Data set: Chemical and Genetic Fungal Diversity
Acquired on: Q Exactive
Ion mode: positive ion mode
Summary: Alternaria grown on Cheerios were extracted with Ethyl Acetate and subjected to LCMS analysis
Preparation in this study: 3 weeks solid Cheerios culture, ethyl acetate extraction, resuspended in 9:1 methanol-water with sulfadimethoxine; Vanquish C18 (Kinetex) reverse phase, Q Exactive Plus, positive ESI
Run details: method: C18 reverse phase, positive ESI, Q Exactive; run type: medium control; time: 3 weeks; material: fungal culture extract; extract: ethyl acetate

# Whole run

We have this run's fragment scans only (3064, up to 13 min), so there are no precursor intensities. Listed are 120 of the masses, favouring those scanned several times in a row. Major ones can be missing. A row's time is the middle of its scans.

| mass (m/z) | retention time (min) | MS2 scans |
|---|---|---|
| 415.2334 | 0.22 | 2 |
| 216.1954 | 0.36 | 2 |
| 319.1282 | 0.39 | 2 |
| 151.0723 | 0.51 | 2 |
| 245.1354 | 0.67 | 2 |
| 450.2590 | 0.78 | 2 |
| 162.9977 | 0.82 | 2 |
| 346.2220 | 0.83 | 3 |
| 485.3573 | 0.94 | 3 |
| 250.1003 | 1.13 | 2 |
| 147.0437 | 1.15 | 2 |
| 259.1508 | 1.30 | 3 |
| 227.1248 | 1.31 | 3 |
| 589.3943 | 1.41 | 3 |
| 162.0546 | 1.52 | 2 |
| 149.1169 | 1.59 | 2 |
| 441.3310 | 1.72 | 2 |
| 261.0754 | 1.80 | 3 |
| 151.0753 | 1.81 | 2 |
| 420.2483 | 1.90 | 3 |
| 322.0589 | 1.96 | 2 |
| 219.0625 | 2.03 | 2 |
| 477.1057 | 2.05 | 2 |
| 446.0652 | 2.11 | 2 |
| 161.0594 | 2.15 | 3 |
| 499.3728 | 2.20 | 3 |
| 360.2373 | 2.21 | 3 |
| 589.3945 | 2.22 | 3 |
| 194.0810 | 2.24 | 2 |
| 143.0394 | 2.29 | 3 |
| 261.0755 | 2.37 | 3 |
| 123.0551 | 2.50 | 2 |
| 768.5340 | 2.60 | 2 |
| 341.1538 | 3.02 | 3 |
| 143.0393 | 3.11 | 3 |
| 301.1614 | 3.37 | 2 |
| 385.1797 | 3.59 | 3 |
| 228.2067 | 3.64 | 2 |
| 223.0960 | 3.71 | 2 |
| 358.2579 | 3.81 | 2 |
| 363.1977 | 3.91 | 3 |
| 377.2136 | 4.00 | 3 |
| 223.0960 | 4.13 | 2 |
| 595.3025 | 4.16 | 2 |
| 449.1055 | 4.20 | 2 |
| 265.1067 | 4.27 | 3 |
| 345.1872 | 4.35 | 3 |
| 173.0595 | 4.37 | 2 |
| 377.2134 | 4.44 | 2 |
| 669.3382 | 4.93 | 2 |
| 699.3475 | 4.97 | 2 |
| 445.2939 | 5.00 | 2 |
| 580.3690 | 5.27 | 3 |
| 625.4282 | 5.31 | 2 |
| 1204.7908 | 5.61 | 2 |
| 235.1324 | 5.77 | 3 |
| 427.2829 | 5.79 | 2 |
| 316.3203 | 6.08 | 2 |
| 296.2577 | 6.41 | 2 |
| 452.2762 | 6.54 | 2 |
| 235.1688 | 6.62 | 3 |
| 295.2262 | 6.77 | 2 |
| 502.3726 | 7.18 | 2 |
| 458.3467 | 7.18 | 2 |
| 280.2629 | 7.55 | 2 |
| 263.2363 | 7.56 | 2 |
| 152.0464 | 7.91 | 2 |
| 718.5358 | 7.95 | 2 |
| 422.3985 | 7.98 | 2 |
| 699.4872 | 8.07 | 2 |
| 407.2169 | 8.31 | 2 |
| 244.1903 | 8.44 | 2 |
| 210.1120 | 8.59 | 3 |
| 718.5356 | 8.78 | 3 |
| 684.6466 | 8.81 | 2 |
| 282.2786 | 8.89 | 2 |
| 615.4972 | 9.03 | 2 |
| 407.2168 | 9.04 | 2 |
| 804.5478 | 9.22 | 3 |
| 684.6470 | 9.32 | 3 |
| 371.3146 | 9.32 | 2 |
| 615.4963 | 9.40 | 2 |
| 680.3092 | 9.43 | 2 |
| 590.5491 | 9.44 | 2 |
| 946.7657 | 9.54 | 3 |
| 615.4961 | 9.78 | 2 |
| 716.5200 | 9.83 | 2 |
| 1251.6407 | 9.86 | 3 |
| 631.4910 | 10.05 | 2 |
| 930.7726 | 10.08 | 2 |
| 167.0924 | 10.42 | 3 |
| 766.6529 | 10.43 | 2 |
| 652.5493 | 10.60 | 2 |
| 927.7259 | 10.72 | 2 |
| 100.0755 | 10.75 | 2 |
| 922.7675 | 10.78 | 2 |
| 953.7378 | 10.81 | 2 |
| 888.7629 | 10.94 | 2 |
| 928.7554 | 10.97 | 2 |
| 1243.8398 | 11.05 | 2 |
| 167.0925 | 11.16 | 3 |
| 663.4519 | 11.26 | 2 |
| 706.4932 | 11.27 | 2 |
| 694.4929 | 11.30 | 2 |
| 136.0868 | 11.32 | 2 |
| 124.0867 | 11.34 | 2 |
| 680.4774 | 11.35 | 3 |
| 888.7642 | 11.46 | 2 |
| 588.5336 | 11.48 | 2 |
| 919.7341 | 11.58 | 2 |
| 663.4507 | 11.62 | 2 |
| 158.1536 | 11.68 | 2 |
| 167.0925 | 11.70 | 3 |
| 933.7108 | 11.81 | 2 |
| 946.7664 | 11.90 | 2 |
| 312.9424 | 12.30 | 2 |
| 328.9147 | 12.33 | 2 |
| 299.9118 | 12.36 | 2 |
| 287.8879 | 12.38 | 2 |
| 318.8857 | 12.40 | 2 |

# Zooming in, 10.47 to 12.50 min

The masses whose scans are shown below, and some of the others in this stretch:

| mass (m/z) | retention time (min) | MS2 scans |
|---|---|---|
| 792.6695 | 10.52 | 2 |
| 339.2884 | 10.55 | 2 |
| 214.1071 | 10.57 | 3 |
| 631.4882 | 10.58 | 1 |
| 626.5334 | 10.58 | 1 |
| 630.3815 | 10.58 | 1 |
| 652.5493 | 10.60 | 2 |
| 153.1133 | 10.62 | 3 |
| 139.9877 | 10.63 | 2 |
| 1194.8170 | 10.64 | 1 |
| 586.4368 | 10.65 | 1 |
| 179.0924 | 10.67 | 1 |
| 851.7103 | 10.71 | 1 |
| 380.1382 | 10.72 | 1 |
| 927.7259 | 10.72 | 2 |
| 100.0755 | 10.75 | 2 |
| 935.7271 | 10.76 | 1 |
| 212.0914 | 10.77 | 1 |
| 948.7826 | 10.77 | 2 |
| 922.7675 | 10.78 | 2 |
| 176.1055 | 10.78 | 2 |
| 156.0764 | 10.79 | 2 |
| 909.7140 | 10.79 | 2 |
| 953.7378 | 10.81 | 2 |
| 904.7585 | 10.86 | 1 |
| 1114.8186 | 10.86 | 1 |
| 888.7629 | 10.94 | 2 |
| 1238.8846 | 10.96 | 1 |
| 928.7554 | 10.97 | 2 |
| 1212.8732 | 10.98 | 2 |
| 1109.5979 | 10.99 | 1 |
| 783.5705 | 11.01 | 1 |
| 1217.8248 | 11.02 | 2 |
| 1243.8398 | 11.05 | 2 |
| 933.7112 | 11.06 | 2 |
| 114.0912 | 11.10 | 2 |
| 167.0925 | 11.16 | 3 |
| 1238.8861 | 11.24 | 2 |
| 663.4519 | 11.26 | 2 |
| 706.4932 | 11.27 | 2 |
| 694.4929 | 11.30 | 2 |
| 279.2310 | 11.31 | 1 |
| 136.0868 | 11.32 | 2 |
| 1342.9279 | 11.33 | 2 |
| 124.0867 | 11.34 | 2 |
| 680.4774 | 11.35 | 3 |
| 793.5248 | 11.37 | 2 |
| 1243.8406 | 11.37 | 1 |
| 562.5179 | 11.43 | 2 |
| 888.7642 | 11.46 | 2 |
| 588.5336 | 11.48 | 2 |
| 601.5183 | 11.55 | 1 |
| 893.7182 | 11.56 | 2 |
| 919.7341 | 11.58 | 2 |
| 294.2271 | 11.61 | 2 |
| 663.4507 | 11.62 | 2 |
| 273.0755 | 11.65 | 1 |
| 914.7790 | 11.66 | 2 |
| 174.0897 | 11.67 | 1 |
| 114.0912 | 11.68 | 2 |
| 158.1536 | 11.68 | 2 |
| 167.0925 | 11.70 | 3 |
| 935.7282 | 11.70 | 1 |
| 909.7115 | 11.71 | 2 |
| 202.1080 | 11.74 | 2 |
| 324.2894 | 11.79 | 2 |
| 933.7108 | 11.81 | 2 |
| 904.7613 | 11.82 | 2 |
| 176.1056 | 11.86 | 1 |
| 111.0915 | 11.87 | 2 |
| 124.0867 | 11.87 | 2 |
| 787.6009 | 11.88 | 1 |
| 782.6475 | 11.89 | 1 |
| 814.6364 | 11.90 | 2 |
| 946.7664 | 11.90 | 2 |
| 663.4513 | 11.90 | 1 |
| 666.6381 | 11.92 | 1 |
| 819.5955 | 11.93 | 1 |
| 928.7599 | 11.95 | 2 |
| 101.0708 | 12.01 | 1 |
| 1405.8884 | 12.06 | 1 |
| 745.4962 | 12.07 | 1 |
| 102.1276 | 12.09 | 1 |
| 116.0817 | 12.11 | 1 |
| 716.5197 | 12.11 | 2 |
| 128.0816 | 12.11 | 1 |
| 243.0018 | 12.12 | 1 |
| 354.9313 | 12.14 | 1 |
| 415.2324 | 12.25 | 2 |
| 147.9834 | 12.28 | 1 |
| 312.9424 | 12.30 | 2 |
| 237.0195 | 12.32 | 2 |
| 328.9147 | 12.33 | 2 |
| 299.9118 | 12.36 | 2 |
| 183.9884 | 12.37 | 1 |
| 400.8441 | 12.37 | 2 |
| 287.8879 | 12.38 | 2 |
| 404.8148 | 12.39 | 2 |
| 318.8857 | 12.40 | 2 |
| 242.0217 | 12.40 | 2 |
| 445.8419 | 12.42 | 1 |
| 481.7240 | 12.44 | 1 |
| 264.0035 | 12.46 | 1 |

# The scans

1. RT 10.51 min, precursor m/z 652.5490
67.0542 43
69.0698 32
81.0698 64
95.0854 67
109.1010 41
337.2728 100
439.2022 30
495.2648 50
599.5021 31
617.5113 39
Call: Neutral losses: H2O + NH3 to 617.5113. Peaks explained: 617.5113 C39H69O5+, 337.2728 C21H37O3+, 109.1010 C8H13+, 95.0854 C7H11+, 81.0698 C6H9+, 67.0542 C5H7+. Tentative composition C39H74NO6+.

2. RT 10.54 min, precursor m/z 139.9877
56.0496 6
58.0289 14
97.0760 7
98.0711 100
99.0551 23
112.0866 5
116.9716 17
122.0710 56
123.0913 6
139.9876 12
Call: Formula: undetermined. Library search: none.

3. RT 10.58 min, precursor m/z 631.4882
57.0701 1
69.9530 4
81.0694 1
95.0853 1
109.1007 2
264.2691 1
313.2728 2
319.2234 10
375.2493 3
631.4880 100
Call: Fragments: 375.2493 C21H36NaO4+, 319.2234 C18H32NaO3+, 313.2728 C19H37O3+, 109.1007 C8H13+, 95.0853 C7H11+, 81.0694 C6H9+. Tentative composition C37H68NaO6+.

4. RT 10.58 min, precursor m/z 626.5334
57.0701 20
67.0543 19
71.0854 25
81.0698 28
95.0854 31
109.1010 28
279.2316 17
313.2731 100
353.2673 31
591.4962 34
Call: Neutral losses: H2O + NH3 to 591.4962. Fragment formulas: 591.4962 C37H67O5+, 353.2673 C21H37O4+, 313.2731 C19H37O3+, 109.1010 C8H13+, 95.0854 C7H11+, 81.0698 C6H9+. Likely formula C37H68O6 ([M+NH4]+, ion C37H72NO6+). Confidence 0.98. Likely class: Glycerolipids.

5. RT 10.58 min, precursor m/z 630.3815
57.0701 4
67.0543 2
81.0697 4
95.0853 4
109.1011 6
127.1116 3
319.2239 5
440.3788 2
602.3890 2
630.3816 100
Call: Likely formula C31H53N5O7 ([M+Na]+, ion C31H53N5NaO7+). This scan alone may not settle the call. Confidence 0.86.
Ranked candidates for C31H53N5O7 [M+Na]+: CCC(C)C1NC(=O)C2CCCN2C(=O)C(C(C)CC)OC(=O)CCNC(=O)C(C)N(C)C(=O)C(C(C)CC)N(C)C1=O: 9% | CCC(C)C1N=C(O)C2CCCN2C(=O)C(CC(C)C)OC(=O)CCN=C(O)C(C)N(C)C(=O)C(C(C)CC)N(C)C1=O: 7% | CCCC1OC(=O)CCNC(=O)C(C)N(C)C(=O)C(C(C)CC)N(C)C(=O)C(C(C)CC)NC(=O)C2C(C)CCN2C1=O (in silico): 3% | not listed: 81%

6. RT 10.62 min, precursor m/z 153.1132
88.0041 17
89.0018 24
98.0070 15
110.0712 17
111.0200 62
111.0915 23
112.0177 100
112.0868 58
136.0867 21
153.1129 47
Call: Neutral losses: NH3 to 136.0867. Fragments: 136.0867 C7H10N3+, 112.0868 C5H10N3+, 111.0915 C6H11N2+. The ion is C7H13N4+.

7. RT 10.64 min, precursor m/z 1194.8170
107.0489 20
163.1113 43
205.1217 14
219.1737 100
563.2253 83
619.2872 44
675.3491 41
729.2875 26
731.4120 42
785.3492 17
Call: Peaks explained: 731.4120 C44H59O9+, 729.2875 C41H45O12+, 675.3491 C40H51O9+, 219.1737 C15H23O+, 163.1113 C11H15O+, 107.0489 C7H7O+. Likely Antioxidant 1010, CC(C)(C)c1cc(CCC(=O)OCC(COC(=O)CCc2cc(C(C)(C)C)c(O)c(C(C)(C)C)c2)(COC(=O)CCc2cc(C(C)(C)C)c(O)c(C(C)(C)C)c2)COC(=O)CCc2cc(C(C)(C)C)c(O)c(C(C)(C)C)c2)cc(C(C)(C)C)c1O (C73H108O12, [M+NH4]+). Confidence 0.84.
Ranked candidates for C73H108O12 [M+NH4]+: Antioxidant 1010, CC(C)(C)c1cc(CCC(=O)OCC(COC(=O)CCc2cc(C(C)(C)C)c(O)c(C(C)(C)C)c2)(COC(=O)CCc2cc(C(C)(C)C)c(O)c(C(C)(C)C)c2)COC(=O)CCc2cc(C(C)(C)C)c(O)c(C(C)(C)C)c2)cc(C(C)(C)C)c1O: 84% | not listed: 16%

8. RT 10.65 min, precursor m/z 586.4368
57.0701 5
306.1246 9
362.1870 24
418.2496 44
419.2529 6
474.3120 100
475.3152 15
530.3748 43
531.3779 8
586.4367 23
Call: Neutral losses: C4H8 to 530.3748. Assigned product ions: 530.3748 C32H53NO3P+, 474.3120 C28H45NO3P+, 418.2496 C24H37NO3P+, 362.1870 C20H29NO3P+. Likely formula C36H60NO3P ([M+H]+, ion C36H61NO3P+). Confidence 0.83. Likely class: Benzene and substituted derivatives.
Ranked candidates for C36H60NO3P [M+H]+: CCCCN(CCCC)P(=O)(Oc1ccc(C(C)(C)C)cc1C(C)(C)C)Oc1ccc(C(C)(C)C)cc1C(C)(C)C (in silico): 11% | CC(C)(C)c1cc(C(C)(C)C)c(OP(N)(=O)Oc2c(C(C)(C)C)cc(C(C)(C)C)cc2C(C)(C)C)c(C(C)(C)C)c1 (in silico): 3% | not listed: 86%

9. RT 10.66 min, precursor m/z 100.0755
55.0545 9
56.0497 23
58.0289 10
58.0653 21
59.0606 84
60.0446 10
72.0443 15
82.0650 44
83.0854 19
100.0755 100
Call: Neutral losses: H2O to 82.0650, C2H4 to 72.0443, C2H2O to 58.0653, C3H6 to 58.0289. Peaks explained: 82.0650 C5H8N+, 72.0443 C3H6NO+, 58.0653 C3H8N+, 56.0497 C3H6N+. The ion is C5H10NO+. Confidence 0.99.

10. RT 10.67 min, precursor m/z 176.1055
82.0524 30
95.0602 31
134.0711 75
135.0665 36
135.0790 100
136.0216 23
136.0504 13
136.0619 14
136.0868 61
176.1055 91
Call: Fragments with one fitting formula: 136.0868 C7H10N3+, 135.0665 C6H7N4+, 134.0711 C7H8N3+. Formula: undetermined. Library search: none.

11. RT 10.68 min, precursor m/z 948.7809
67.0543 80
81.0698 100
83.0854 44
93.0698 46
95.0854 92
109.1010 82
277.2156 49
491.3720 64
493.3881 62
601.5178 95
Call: Tentative composition C57H106NO9+. This ion alone may not settle the call. Confidence 0.61.

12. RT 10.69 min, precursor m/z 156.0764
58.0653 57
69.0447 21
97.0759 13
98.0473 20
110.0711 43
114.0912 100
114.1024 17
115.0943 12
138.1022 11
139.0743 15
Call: Neutral losses: CH2O2 to 110.0711. Assigned product ions: 110.0711 C5H8N3+, 97.0759 C5H9N2+, 69.0447 C3H5N2+, 58.0653 C3H8N+. The ion is C6H10N3O2+. Confidence 0.97.

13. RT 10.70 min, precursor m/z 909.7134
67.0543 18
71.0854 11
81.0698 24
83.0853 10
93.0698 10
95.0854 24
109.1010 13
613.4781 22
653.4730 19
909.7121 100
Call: Fragments: 653.4730 C39H66NaO6+, 613.4781 C37H66NaO5+, 109.1010 C8H13+, 95.0854 C7H11+, 81.0698 C6H9+, 67.0543 C5H7+. Tentative composition C55H98NaO8+.

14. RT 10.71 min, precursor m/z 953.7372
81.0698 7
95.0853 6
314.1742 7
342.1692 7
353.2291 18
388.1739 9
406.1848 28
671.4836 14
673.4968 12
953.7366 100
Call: Fragments: 671.4836 C39H68NaO7+, 353.2291 C18H34NaO5+, 95.0853 C7H11+, 81.0698 C6H9+. Tentative composition C57H102NaO9+.

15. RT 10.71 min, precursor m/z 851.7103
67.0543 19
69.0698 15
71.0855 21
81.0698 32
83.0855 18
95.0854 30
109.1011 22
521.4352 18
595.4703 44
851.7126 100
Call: Tentative composition C55H95O6+.

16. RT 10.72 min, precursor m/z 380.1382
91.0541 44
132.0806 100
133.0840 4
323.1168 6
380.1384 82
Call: Fragment formulas: 323.1168 C22H15N2O+, 132.0806 C9H10N+, 91.0541 C7H7+. Likely Benzomalvin B, CN1C(=O)c2ccccc2-n2c(nc3ccccc3c2=O)C1=Cc1ccccc1 (C24H17N3O2, [M+H]+). Confidence 0.73. Likely class: Pyrimidodiazepines.
Ranked candidates for C24H17N3O2 [M+H]+: Benzomalvin B, CN1C(=O)c2ccccc2-n2c(nc3ccccc3c2=O)C1=Cc1ccccc1: 73% | not listed: 27%

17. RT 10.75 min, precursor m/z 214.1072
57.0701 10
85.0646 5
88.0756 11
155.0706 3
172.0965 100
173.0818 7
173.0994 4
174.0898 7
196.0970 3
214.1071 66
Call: Neutral losses: C2H2O to 172.0965. Fragments: 172.0965 C8H14NO3+, 88.0756 C4H10NO+, 57.0701 C4H9+. Likely formula C10H15NO4 ([M+H]+, ion C10H16NO4+). Confidence 0.72.

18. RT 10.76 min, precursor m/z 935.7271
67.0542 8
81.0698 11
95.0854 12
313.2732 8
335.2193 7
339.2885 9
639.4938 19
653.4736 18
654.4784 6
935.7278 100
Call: Tentative composition C57H100NaO8+.

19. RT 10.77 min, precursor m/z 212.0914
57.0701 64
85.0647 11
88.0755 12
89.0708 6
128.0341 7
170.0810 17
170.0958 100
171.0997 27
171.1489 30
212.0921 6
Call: Neutral losses: C2H2O to 170.0810. Peaks explained: 170.0810 C8H12NO3+, 88.0755 C4H10NO+, 57.0701 C4H9+. The ion is C10H14NO4+. Some main peaks are unassigned, so the spectrum may be mixed.

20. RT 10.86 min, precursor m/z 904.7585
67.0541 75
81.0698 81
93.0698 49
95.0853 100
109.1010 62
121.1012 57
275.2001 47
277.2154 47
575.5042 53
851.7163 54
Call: Fragments: 95.0853 C7H11+, 81.0698 C6H9+. The ion is C55H102NO8+. Confidence 0.96.

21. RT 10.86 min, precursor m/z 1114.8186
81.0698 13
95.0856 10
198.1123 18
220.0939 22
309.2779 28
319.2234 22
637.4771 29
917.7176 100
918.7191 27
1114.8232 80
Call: Fragments with one fitting formula: 95.0856 C7H11+, 81.0698 C6H9+. Formula: undetermined. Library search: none.

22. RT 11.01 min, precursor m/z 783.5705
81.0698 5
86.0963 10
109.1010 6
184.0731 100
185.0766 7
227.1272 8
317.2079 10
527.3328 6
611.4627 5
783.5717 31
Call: Fragments with one fitting formula: 109.1010 C8H13+, 86.0963 C5H12N+. Formula: undetermined. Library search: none.

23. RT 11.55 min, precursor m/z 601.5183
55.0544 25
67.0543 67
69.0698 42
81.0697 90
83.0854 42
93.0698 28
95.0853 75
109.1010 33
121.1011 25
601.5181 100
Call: Assigned product ions: 95.0853 C7H11+, 81.0697 C6H9+. The ion is C39H69O4+. Confidence 0.99. Likely class: Glycerolipids.

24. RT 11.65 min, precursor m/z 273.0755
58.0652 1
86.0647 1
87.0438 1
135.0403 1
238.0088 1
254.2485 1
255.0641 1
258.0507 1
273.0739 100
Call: Neutral losses: H2O to 255.0641. Likely formula C15H12O5 ([M+H]+, ion C15H13O5+).

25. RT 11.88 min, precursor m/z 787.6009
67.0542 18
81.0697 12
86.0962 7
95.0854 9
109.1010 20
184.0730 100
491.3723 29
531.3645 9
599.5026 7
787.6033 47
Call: Fragments with one fitting formula: 109.1010 C8H13+, 95.0854 C7H11+, 86.0962 C5H12N+, 81.0697 C6H9+, 67.0542 C5H7+. Formula: undetermined. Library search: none.

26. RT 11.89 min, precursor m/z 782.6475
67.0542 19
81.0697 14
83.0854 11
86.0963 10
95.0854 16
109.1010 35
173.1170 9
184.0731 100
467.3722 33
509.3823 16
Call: Fragments with one fitting formula: 109.1010 C8H13+, 95.0854 C7H11+, 83.0854 C6H11+, 81.0697 C6H9+, 67.0542 C5H7+. Formula: undetermined. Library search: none.

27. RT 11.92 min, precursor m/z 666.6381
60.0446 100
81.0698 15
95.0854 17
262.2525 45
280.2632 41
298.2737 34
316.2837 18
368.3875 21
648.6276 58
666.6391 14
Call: Assigned product ions: 648.6276 C42H82NO3+, 368.3875 C24H50NO+, 298.2737 C18H36NO2+, 280.2632 C18H34NO+, 262.2525 C18H32N+, 60.0446 C2H6NO+. The ion is C42H84NO4+. Confidence 1.00. Likely class: Sphingolipids.

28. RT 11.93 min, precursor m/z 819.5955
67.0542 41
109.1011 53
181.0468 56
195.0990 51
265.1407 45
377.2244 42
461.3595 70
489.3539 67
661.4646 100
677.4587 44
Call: Tentative composition C46H84NaO10+. This ion alone may not settle the call. Confidence 0.71.

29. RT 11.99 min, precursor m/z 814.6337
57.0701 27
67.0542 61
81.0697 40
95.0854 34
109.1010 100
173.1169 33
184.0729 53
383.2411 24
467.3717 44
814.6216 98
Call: Assigned ions: 184.0729 C5H15NO4P+, 109.1010 C8H13+, 67.0542 C5H7+. Level 3: PC 38:2 | C46H88NO8P | [M+H]+.

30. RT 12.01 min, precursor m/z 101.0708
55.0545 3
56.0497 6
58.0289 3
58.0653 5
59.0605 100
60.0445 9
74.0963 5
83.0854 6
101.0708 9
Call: Assigned product ions: 60.0445 C2H6NO+, 59.0605 C2H7N2+. Likely formula C4H8N2O ([M+H]+, ion C4H9N2O+). Confidence 0.91. Likely class: Carboxylic acids and derivatives.
Ranked candidates for C4H8N2O [M+H]+: CC(=O)N(C)C=N (in silico): 20% | not listed: 80%

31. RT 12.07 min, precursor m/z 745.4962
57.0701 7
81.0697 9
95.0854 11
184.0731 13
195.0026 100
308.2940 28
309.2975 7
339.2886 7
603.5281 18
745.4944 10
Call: Likely formula C38H75O10P ([M+Na]+, ion C38H75NaO10P+). Confidence 0.75. Likely class: Glycerophospholipids.

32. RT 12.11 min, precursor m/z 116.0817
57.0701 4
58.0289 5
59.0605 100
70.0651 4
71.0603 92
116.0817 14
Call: Peaks explained: 71.0603 C3H7N2+, 59.0605 C2H7N2+, 58.0289 C2H4NO+. Likely formula C4H9N3O ([M+H]+, ion C4H10N3O+). Confidence 0.95.
Ranked candidates for C4H9N3O [M+H]+: 5-amino-1,3-diazinan-4-one, NC1CNCNC1=O: 13% | not listed: 87%

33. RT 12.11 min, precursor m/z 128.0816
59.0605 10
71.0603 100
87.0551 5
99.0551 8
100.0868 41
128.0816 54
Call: The ion is C5H10N3O+. Confidence 1.00.

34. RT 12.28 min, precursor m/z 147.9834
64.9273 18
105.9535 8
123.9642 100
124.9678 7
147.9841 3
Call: Likely inorganic or metal-containing ion. Confidence 0.80.

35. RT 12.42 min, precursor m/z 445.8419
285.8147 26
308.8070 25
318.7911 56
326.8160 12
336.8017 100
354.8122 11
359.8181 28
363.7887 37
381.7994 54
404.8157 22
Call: Likely inorganic or metal-containing ion. Confidence 0.80.

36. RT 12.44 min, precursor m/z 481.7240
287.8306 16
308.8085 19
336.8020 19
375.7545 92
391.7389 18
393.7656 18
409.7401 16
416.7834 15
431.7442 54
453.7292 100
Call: Likely inorganic or metal-containing ion. Confidence 0.80.

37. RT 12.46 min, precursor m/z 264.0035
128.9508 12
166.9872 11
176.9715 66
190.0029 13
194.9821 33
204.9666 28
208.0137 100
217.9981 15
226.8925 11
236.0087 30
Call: Likely inorganic or metal-containing ion. Confidence 0.80.

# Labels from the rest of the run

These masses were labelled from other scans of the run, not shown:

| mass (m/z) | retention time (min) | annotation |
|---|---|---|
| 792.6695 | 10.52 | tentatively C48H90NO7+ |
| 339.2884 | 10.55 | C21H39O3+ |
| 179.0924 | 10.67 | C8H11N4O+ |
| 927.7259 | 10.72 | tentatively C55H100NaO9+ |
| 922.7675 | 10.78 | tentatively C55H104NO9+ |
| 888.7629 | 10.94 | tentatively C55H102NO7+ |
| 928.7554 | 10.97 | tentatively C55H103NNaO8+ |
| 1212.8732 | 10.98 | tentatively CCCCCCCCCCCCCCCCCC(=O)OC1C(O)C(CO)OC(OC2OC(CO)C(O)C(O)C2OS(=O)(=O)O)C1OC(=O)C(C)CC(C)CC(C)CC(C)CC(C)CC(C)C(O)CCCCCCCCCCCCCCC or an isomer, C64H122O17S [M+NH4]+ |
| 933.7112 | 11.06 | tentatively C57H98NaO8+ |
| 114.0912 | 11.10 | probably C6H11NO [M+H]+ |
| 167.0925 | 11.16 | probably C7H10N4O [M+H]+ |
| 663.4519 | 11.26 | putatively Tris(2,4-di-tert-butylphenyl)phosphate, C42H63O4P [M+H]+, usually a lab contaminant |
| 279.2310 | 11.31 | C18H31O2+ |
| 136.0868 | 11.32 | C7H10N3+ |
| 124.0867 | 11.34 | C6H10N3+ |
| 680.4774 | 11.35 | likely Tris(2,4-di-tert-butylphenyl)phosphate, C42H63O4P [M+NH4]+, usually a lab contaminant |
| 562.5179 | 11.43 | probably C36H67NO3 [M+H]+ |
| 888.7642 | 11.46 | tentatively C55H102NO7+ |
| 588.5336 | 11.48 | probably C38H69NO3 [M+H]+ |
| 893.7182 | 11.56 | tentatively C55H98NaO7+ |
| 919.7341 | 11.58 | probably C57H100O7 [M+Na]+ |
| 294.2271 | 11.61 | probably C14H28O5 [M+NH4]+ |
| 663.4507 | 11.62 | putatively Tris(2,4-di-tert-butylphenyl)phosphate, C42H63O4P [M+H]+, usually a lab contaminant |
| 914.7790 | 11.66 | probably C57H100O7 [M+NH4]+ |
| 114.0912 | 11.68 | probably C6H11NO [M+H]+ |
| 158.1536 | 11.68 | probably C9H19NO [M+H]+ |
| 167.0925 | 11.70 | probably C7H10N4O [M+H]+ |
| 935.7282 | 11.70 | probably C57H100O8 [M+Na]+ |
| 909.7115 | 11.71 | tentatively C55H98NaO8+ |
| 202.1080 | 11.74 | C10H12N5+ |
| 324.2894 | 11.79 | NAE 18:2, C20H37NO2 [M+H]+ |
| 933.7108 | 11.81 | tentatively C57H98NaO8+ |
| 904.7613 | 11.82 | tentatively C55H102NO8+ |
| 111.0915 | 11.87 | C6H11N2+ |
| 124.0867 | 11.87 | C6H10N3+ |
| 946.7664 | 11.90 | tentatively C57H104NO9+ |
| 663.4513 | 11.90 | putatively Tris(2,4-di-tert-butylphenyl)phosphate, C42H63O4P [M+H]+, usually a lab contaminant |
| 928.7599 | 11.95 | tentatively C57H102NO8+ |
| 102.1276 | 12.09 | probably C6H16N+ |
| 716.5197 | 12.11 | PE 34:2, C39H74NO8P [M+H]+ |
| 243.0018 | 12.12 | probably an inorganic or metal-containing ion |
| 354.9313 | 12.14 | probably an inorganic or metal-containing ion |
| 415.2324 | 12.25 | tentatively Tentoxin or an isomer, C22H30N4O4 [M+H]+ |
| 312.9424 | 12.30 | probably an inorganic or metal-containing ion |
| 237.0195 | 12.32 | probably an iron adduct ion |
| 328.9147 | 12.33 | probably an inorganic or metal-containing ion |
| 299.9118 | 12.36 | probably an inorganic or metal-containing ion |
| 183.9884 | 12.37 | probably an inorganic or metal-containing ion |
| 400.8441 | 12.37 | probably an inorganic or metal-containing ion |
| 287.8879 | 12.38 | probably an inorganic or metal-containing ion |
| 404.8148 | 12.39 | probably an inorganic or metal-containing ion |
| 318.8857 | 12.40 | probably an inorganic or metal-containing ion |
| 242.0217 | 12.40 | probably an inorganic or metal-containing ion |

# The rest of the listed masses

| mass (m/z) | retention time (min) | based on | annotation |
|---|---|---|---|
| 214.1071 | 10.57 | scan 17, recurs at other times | probably C10H15NO4 [M+H]+ (perhaps background, or a peak's tail) |
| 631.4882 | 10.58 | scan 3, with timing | probably [M+Na]+ of the molecule that gives 626.5334 (C37H68O6) |
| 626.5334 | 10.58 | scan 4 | probably C37H68O6 [M+NH4]+ |
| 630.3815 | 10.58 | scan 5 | probably C31H53N5O7 [M+Na]+ |
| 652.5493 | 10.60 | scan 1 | tentatively C39H74NO6+ |
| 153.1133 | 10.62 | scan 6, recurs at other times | probably C7H13N4+ (perhaps background, or a peak's tail) |
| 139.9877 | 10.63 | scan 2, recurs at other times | no label (perhaps background, or a peak's tail) |
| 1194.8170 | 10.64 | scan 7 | likely Antioxidant 1010, C73H108O12 [M+NH4]+, usually a lab contaminant |
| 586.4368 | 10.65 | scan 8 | probably C36H60NO3P [M+H]+ |
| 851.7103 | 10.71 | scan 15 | tentatively C55H95O6+ |
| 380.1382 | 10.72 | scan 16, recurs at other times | likely Benzomalvin B, C24H17N3O2 [M+H]+ (perhaps background, or a peak's tail) |
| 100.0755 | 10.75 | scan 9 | C5H10NO+ |
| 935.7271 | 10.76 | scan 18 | tentatively C57H100NaO8+ |
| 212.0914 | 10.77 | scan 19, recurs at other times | probably C10H14NO4+ (the spectrum may be mixed) (perhaps background, or a peak's tail) |
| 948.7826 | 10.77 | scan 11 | tentatively C57H106NO9+ |
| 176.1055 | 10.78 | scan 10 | no label |
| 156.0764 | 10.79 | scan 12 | C6H10N3O2+ |
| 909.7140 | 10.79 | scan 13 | tentatively C55H98NaO8+ |
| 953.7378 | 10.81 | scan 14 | tentatively C57H102NaO9+ |
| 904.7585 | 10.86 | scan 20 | C55H102NO8+ |
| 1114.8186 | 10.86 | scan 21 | no label |
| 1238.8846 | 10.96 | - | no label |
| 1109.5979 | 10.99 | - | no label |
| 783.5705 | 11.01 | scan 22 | no label |
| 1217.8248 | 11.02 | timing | probably [M+Na]+ of the molecule that gives 1212.8732 (C64H122O17S) |
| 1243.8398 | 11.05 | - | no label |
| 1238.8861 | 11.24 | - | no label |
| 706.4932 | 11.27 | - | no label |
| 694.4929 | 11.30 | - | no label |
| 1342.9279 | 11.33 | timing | probably [2M+NH4]+ of the molecule that gives 663.4519 (putatively Tris(2,4-di-tert-butylphenyl)phosphate), usually a lab contaminant |
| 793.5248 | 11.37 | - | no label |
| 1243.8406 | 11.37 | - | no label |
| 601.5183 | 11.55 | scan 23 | C39H69O4+ |
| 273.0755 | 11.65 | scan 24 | probably C15H12O5 [M+H]+ |
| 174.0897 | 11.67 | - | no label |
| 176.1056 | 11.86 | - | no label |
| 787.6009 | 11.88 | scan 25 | no label |
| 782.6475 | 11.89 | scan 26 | no label |
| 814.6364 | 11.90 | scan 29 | PC 38:2, C46H88NO8P [M+H]+ |
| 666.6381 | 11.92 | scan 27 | C42H84NO4+ |
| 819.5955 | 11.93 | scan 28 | tentatively C46H84NaO10+ |
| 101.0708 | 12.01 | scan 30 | probably C4H8N2O [M+H]+ |
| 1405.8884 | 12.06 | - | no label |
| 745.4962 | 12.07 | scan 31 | probably C38H75O10P [M+Na]+ |
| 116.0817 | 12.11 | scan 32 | probably C4H9N3O [M+H]+ |
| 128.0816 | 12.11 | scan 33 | C5H10N3O+ |
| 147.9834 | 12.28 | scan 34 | probably an inorganic or metal-containing ion |
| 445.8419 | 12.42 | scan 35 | probably an inorganic or metal-containing ion |
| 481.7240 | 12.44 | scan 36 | probably an inorganic or metal-containing ion |
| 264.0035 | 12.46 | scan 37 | probably an inorganic or metal-containing ion |

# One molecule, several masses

- At 10.58 min, 2 masses probably come from one molecule, C37H68O6: 626.5334 [M+NH4]+ and 631.4882 [M+Na]+.
- At 10.98 min, 2 masses probably come from one molecule, tentatively CCCCCCCCCCCCCCCCCC(=O)OC1C(O)C(CO)OC(OC2OC(CO)C(O)C(O)C2OS(=O)(=O)O)C1OC(=O)C(C)CC(C)CC(C)CC(C)CC(C)CC(C)C(O)CCCCCCCCCCCCCCC or an isomer (C64H122O17S): 1212.8732 [M+NH4]+ and 1217.8248 [M+Na]+.
- At 11.26 min, 2 masses probably come from one molecule, putatively Tris(2,4-di-tert-butylphenyl)phosphate (C42H63O4P), usually a lab contaminant: 663.4519 [M+H]+ and 1342.9279 [2M+NH4]+.